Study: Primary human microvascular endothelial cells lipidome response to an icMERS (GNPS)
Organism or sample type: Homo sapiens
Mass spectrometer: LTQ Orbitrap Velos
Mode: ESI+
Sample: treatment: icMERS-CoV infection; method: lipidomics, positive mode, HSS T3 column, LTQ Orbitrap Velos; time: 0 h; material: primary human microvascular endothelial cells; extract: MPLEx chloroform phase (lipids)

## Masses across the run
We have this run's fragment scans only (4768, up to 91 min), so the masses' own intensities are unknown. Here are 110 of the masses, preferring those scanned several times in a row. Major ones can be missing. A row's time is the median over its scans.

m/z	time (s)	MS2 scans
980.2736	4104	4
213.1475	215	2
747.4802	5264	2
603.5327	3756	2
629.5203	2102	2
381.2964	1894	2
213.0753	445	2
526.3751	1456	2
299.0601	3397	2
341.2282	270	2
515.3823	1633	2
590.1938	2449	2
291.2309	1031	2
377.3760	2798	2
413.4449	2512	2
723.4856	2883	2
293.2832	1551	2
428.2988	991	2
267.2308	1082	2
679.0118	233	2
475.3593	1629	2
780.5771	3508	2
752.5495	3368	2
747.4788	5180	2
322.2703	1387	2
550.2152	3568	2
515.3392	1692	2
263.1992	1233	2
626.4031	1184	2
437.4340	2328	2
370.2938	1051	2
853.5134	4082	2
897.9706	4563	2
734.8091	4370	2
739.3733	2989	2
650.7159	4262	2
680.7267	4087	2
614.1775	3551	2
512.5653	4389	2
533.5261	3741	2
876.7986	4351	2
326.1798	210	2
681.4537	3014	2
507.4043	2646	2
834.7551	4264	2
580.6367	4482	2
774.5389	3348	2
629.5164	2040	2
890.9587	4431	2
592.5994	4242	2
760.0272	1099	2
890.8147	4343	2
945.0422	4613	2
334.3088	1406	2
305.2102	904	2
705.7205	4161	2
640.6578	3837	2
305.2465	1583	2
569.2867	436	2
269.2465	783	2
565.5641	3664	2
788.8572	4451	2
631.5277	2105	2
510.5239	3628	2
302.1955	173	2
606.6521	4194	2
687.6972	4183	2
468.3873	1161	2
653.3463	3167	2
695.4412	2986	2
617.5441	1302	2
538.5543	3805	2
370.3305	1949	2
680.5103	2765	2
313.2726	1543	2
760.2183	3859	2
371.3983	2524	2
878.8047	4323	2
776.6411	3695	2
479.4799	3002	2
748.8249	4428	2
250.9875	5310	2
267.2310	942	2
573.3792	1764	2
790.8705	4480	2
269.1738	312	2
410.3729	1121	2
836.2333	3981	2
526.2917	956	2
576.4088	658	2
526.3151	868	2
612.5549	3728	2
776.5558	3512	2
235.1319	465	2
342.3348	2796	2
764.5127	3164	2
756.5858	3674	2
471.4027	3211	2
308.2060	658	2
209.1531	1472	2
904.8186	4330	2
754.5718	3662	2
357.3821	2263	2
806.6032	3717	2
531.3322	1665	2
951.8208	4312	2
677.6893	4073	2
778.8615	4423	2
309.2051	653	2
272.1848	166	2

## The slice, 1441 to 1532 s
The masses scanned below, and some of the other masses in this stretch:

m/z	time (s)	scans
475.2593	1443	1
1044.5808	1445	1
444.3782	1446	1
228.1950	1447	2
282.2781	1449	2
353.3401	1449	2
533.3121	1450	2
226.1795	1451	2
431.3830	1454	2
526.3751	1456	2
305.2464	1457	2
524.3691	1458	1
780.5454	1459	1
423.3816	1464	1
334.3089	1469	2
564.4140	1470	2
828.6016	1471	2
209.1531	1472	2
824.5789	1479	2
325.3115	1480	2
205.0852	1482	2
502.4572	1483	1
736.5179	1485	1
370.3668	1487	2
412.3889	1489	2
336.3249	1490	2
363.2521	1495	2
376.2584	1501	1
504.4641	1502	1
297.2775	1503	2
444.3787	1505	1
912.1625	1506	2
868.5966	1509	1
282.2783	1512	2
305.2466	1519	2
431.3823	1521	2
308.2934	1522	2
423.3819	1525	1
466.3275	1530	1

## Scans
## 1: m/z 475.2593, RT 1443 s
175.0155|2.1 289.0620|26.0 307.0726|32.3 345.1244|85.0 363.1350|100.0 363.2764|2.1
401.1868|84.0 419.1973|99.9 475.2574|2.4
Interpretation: Mass differences fit C4H8 to 419.1973. Formula candidates: C27H40O5P+, score 0.50. If right, neutral C27H39O5P, [M+H]+. Assuming C27H40O5P+: fragments: 419.1973 C23H32O5P+, 401.1868 C23H30O4P+, 363.1350 C19H24O5P+, 345.1244 C19H22O4P+, 307.0726 C15H16O5P+, 289.0620 C15H14O4P+.

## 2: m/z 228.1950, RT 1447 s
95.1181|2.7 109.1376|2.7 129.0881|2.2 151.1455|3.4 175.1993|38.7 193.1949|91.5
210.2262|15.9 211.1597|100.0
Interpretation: Tentative composition C13H26NO2+. This scan alone may not settle the call. Much of the strong signal is not assigned to this ion.

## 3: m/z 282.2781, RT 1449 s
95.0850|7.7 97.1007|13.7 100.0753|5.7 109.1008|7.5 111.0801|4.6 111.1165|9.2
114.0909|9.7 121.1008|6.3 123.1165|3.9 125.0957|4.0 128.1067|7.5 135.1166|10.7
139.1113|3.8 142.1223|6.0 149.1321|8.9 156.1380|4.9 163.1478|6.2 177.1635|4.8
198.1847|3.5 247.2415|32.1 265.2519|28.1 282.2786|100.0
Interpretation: A weak lead: FA 18:1 amide, C18H35NO, [M+H]+.
Peak assignments: 282.2786 C18H36NO+ (precursor); 265.2519 C18H33O+ (NH3 lost); 247.2415 C18H31+ (H2O + NH3 lost); 198.1847 C12H24NO+ (C6H12 lost); 156.1380 C9H18NO+; 149.1321 C11H17+; 142.1223 C8H16NO+; 139.1113 C9H15O+; 135.1166 C10H15+; 128.1067 C7H14NO+; 125.0957 C8H13O+; 123.1165 C9H15+; 121.1008 C9H13+; 114.0909 C6H12NO+; 111.1165 C8H15+; 111.0801 C7H11O+; 109.1008 C8H13+; 100.0753 C5H10NO+; 97.1007 C7H13+; 95.0850 C7H11+

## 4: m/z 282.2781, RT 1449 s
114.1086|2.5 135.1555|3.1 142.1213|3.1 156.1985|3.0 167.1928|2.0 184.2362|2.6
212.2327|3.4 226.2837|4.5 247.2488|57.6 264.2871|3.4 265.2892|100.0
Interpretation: Composition C18H36NO+; not identified further. This scan alone may not settle the call. Much of the strong signal is not assigned to this ion.

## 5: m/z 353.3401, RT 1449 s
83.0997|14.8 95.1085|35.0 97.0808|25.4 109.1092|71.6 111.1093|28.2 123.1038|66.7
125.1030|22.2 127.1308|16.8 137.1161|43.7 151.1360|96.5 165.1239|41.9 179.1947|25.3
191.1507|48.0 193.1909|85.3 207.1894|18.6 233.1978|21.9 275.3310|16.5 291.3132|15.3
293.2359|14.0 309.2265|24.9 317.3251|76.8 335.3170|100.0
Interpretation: Composition C23H45O2+; not identified further. This scan alone may not settle the call. Much of the strong signal is not assigned to this ion.

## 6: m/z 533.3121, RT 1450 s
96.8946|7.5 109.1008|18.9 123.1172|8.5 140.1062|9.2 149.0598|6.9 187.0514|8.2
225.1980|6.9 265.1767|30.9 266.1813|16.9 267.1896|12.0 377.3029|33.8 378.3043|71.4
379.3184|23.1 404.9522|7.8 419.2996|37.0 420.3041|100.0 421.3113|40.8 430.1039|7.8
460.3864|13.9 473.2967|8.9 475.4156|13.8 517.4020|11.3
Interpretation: Low-mass fragments fit 140.1062 C8H14NO+, 109.1008 C8H13+.

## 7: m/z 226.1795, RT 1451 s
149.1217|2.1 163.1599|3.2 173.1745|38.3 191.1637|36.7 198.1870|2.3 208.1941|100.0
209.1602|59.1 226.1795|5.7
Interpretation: Composition C13H24NO2+; not identified further. This scan alone may not settle the call. Much of the strong signal is not assigned to this ion.

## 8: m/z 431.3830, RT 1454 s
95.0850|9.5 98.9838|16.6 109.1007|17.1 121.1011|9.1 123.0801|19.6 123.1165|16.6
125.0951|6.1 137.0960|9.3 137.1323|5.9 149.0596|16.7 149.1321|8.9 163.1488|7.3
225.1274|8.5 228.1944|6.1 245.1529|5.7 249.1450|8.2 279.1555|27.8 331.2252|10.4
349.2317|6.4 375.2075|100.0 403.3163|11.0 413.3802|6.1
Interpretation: Low-mass fragments fit 149.1321 C11H17+, 137.1323 C10H17+, 137.0960 C9H13O+, 123.1165 C9H15+, 123.0801 C8H11O+, 121.1011 C9H13+, 109.1007 C8H13+, 95.0850 C7H11+.

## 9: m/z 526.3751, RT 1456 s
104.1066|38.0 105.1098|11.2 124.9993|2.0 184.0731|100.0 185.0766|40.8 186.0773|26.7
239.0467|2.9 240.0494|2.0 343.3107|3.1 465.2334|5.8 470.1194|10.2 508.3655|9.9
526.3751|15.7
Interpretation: Composition C26H55NO7P+; not identified further. Class: Glycerophospholipids. The selected precursor is its M+2 isotope peak.

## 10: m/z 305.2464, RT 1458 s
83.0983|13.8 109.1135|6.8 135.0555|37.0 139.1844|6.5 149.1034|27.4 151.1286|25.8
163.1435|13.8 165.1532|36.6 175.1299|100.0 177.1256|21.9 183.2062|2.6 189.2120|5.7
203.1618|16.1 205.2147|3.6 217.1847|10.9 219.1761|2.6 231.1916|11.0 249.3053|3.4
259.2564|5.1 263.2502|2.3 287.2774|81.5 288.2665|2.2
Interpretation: Tentative composition C20H33O2+. This scan alone may not settle the call. Much of the strong signal is not assigned to this ion.

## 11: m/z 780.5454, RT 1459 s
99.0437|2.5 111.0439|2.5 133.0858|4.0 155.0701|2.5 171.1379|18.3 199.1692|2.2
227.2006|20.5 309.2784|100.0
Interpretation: Ion C40H78NO13+, likely [M+NH4]+ of C40H74O13; structure open.
Peak assignments: 309.2784 C20H37O2+; 227.2006 C14H27O2+; 171.1379 C10H19O2+; 133.0858 C6H13O3+
Chance of each structure for C40H74O13 [M+NH4]+: 19% CCCCCCCCC=CCCCCCCCC(=O)OCCOCCOCCOCCOCCOCCOCCOCCOC(=O)CCCCC(=O)O (in silico); 81% not listed

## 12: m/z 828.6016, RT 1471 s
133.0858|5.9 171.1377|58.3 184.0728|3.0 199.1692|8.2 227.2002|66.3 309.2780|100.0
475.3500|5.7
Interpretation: Ion C42H86NO14+, likely [M+NH4]+ of C42H82O14; structure open.
Peak assignments: 309.2780 C20H37O2+; 227.2002 C14H27O2+; 199.1692 C12H23O2+; 171.1377 C10H19O2+; 133.0858 C6H13O3+
Chance of each structure for C42H82O14 [M+NH4]+: 50% CCCCCCCCCCCC(=O)OCCOCCOCCOCCOCCOCCOCCOCCOCCOCCOCCOC(=O)CCCCCCC; 10% CCCCCCCCCCCC(=O)OCCOCCOCCOCCOCCOCCOCCOCCOCCOCCOCCOC(=O)C(CC)CCCC; 40% not listed

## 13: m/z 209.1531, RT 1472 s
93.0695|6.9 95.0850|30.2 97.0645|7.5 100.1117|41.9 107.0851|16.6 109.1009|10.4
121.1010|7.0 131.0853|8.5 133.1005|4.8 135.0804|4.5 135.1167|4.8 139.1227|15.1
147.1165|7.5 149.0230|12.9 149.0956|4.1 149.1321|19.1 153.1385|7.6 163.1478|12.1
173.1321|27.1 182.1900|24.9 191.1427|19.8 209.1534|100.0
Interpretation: Composition C13H21O2+; not identified further.
Peak assignments: 209.1534 C13H21O2+ (precursor); 191.1427 C13H19O+ (H2O lost); 173.1321 C13H17+ (2 H2O lost); 163.1478 C12H19+ (CH2O2 lost); 149.1321 C11H17+ (C2H4O2 lost); 149.0956 C10H13O+ (C3H8O lost); 147.1165 C11H15+ (C2H6O2 lost); 135.1167 C10H15+ (C3H6O2 lost); 135.0804 C9H11O+ (C4H10O lost); 133.1005 C10H13+ (C3H8O2 lost); 131.0853 C10H11+; 121.1010 C9H13+ (C4H8O2 lost); 109.1009 C8H13+; 107.0851 C8H11+; 97.0645 C6H9O+; 95.0850 C7H11+; 93.0695 C7H9+

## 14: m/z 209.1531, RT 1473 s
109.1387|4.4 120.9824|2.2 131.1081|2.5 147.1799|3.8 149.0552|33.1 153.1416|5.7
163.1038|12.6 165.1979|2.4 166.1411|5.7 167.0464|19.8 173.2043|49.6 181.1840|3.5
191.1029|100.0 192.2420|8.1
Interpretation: Composition C13H21O2+; not identified further. This scan alone may not settle the call. Much of the strong signal is not assigned to this ion.

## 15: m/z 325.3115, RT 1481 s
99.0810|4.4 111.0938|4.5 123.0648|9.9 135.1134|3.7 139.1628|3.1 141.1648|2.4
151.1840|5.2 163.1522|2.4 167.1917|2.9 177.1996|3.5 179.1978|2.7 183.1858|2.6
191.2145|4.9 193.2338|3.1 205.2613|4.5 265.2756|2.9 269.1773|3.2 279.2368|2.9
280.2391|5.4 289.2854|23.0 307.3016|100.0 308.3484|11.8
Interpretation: Mass differences fit H2O to 307.3016. Low-mass fragments fit 123.0648 C4H11O4+.

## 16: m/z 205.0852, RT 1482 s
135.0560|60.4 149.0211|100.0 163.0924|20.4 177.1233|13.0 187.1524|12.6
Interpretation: Tentative composition C12H13O3+. Much of the strong signal is not assigned to this ion.

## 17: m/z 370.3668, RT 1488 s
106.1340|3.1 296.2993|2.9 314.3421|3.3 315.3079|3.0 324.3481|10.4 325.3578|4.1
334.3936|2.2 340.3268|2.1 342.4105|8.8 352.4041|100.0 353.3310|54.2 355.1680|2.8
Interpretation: Tentative composition C23H48NO2+.

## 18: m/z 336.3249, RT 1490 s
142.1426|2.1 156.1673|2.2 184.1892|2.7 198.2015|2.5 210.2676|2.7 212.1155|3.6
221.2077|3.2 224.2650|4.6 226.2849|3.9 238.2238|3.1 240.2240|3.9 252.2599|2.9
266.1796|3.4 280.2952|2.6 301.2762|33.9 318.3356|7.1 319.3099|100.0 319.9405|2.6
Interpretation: Composition C22H42NO+; not identified further. This scan alone may not settle the call. Much of the strong signal is not assigned to this ion.

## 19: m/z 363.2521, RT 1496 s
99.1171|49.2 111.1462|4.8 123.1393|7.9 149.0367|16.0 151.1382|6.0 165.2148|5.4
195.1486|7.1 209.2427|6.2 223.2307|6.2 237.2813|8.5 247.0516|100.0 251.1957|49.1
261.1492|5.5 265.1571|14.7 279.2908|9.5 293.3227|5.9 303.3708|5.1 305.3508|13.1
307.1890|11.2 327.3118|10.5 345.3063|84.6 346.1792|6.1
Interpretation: Composition C22H35O4+; not identified further. This scan alone may not settle the call.

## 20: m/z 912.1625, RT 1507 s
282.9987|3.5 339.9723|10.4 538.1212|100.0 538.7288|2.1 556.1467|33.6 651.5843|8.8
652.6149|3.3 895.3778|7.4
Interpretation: [M+H]+ of C27H44N7O20P3S; best candidate, uncertain: 3-Hydroxy-3-methylglutaryl-CoA, CC(O)(CC(=O)O)CC(=O)SCCNC(=O)CCNC(=O)C(O)C(C)(C)COP(=O)(O)OP(=O)(O)OCC1OC(n2cnc3c(N)ncnc32)C(O)C1OP(=O)(O)O. This scan alone may not settle the call.
Chance of each structure for C27H44N7O20P3S [M+H]+: 53% 3-Hydroxy-3-methylglutaryl-CoA, CC(O)(CC(=O)O)CC(=O)SCCNC(=O)CCNC(=O)C(O)C(C)(C)COP(=O)(O)OP(=O)(O)OCC1OC(n2cnc3c(N)ncnc32)C(O)C1OP(=O)(O)O; 8% 3-Hydroxyadipyl-CoA, CC(C)(COP(=O)(O)OP(=O)(O)OCC1OC(n2cnc3c(N)ncnc32)C(O)C1OP(=O)(O)O)C(O)C(=O)NCCC(=O)NCCSC(=O)CC(O)CCC(=O)O; 3% 2-hydroxyadipoyl-CoA, CC(C)(COP(=O)(O)OP(=O)(O)OCC1OC(n2cnc3c(N)ncnc32)C(O)C1OP(=O)(O)O)C(O)C(=O)NCCC(=O)NCCSC(=O)C(O)CCCC(=O)O; 3% CC(O)(CCC(=O)SCCNC(=O)CCNC(=O)C(O)C(C)(C)COP(=O)(O)OP(=O)(O)OCC1OC(n2cnc3c(N)ncnc32)C(O)C1OP(=O)(O)O)C(=O)O; 33% not listed

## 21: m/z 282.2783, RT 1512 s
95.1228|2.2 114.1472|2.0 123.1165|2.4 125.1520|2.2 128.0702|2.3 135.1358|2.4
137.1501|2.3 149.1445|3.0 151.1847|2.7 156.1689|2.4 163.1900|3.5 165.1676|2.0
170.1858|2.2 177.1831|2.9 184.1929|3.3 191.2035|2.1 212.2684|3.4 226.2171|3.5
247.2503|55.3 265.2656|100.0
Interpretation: Composition C18H36NO+; not identified further. This scan alone may not settle the call. Much of the strong signal is not assigned to this ion.

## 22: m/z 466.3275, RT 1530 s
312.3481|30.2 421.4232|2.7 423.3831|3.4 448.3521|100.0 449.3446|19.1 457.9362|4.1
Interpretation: Composition C23H49NO6P+; not identified further. This scan alone may not settle the call. Much of the strong signal is not assigned to this ion.

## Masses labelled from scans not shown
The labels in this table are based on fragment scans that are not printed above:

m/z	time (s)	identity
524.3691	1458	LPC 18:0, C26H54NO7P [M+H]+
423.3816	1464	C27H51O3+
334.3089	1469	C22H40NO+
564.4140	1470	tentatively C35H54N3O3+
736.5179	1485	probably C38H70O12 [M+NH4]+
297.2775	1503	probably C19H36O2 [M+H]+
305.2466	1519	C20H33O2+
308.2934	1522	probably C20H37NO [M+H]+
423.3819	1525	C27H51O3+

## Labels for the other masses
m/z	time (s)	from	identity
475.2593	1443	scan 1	unknown
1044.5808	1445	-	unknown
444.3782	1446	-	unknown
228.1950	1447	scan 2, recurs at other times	tentatively C13H26NO2+ (the spectrum may be mixed) (perhaps background, or a peak's tail)
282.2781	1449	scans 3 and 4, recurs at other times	tentatively FA 18:1 amide, C18H35NO [M+H]+, usually a lab contaminant (perhaps background, or a peak's tail)
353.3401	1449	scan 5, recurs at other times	probably C23H45O2+ (the spectrum may be mixed) (perhaps background, or a peak's tail)
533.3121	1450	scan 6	unknown
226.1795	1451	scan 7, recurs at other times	probably C13H24NO2+ (the spectrum may be mixed) (perhaps background, or a peak's tail)
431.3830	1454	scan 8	unknown
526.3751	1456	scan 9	perhaps an isotope peak of C26H55NO7P+
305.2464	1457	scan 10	tentatively C20H33O2+ (the spectrum may be mixed)
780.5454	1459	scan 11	probably C40H74O13 [M+NH4]+
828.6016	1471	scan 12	probably C42H82O14 [M+NH4]+
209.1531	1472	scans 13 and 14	C13H21O2+
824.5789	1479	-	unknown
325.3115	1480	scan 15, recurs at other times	unknown (perhaps background, or a peak's tail)
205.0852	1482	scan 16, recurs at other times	tentatively C12H13O3+ (the spectrum may be mixed) (perhaps background, or a peak's tail)
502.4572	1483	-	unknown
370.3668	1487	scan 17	tentatively C23H48NO2+
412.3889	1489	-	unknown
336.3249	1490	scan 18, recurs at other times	probably C22H42NO+ (the spectrum may be mixed) (perhaps background, or a peak's tail)
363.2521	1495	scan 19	probably C22H35O4+
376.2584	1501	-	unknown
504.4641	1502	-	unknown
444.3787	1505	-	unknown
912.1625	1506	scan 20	tentatively 3-Hydroxy-3-methylglutaryl-CoA, C27H44N7O20P3S [M+H]+
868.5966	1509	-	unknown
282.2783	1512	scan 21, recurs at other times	probably C18H36NO+ (the spectrum may be mixed) (perhaps background, or a peak's tail)
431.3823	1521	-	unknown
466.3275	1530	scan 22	probably C23H49NO6P+ (the spectrum may be mixed)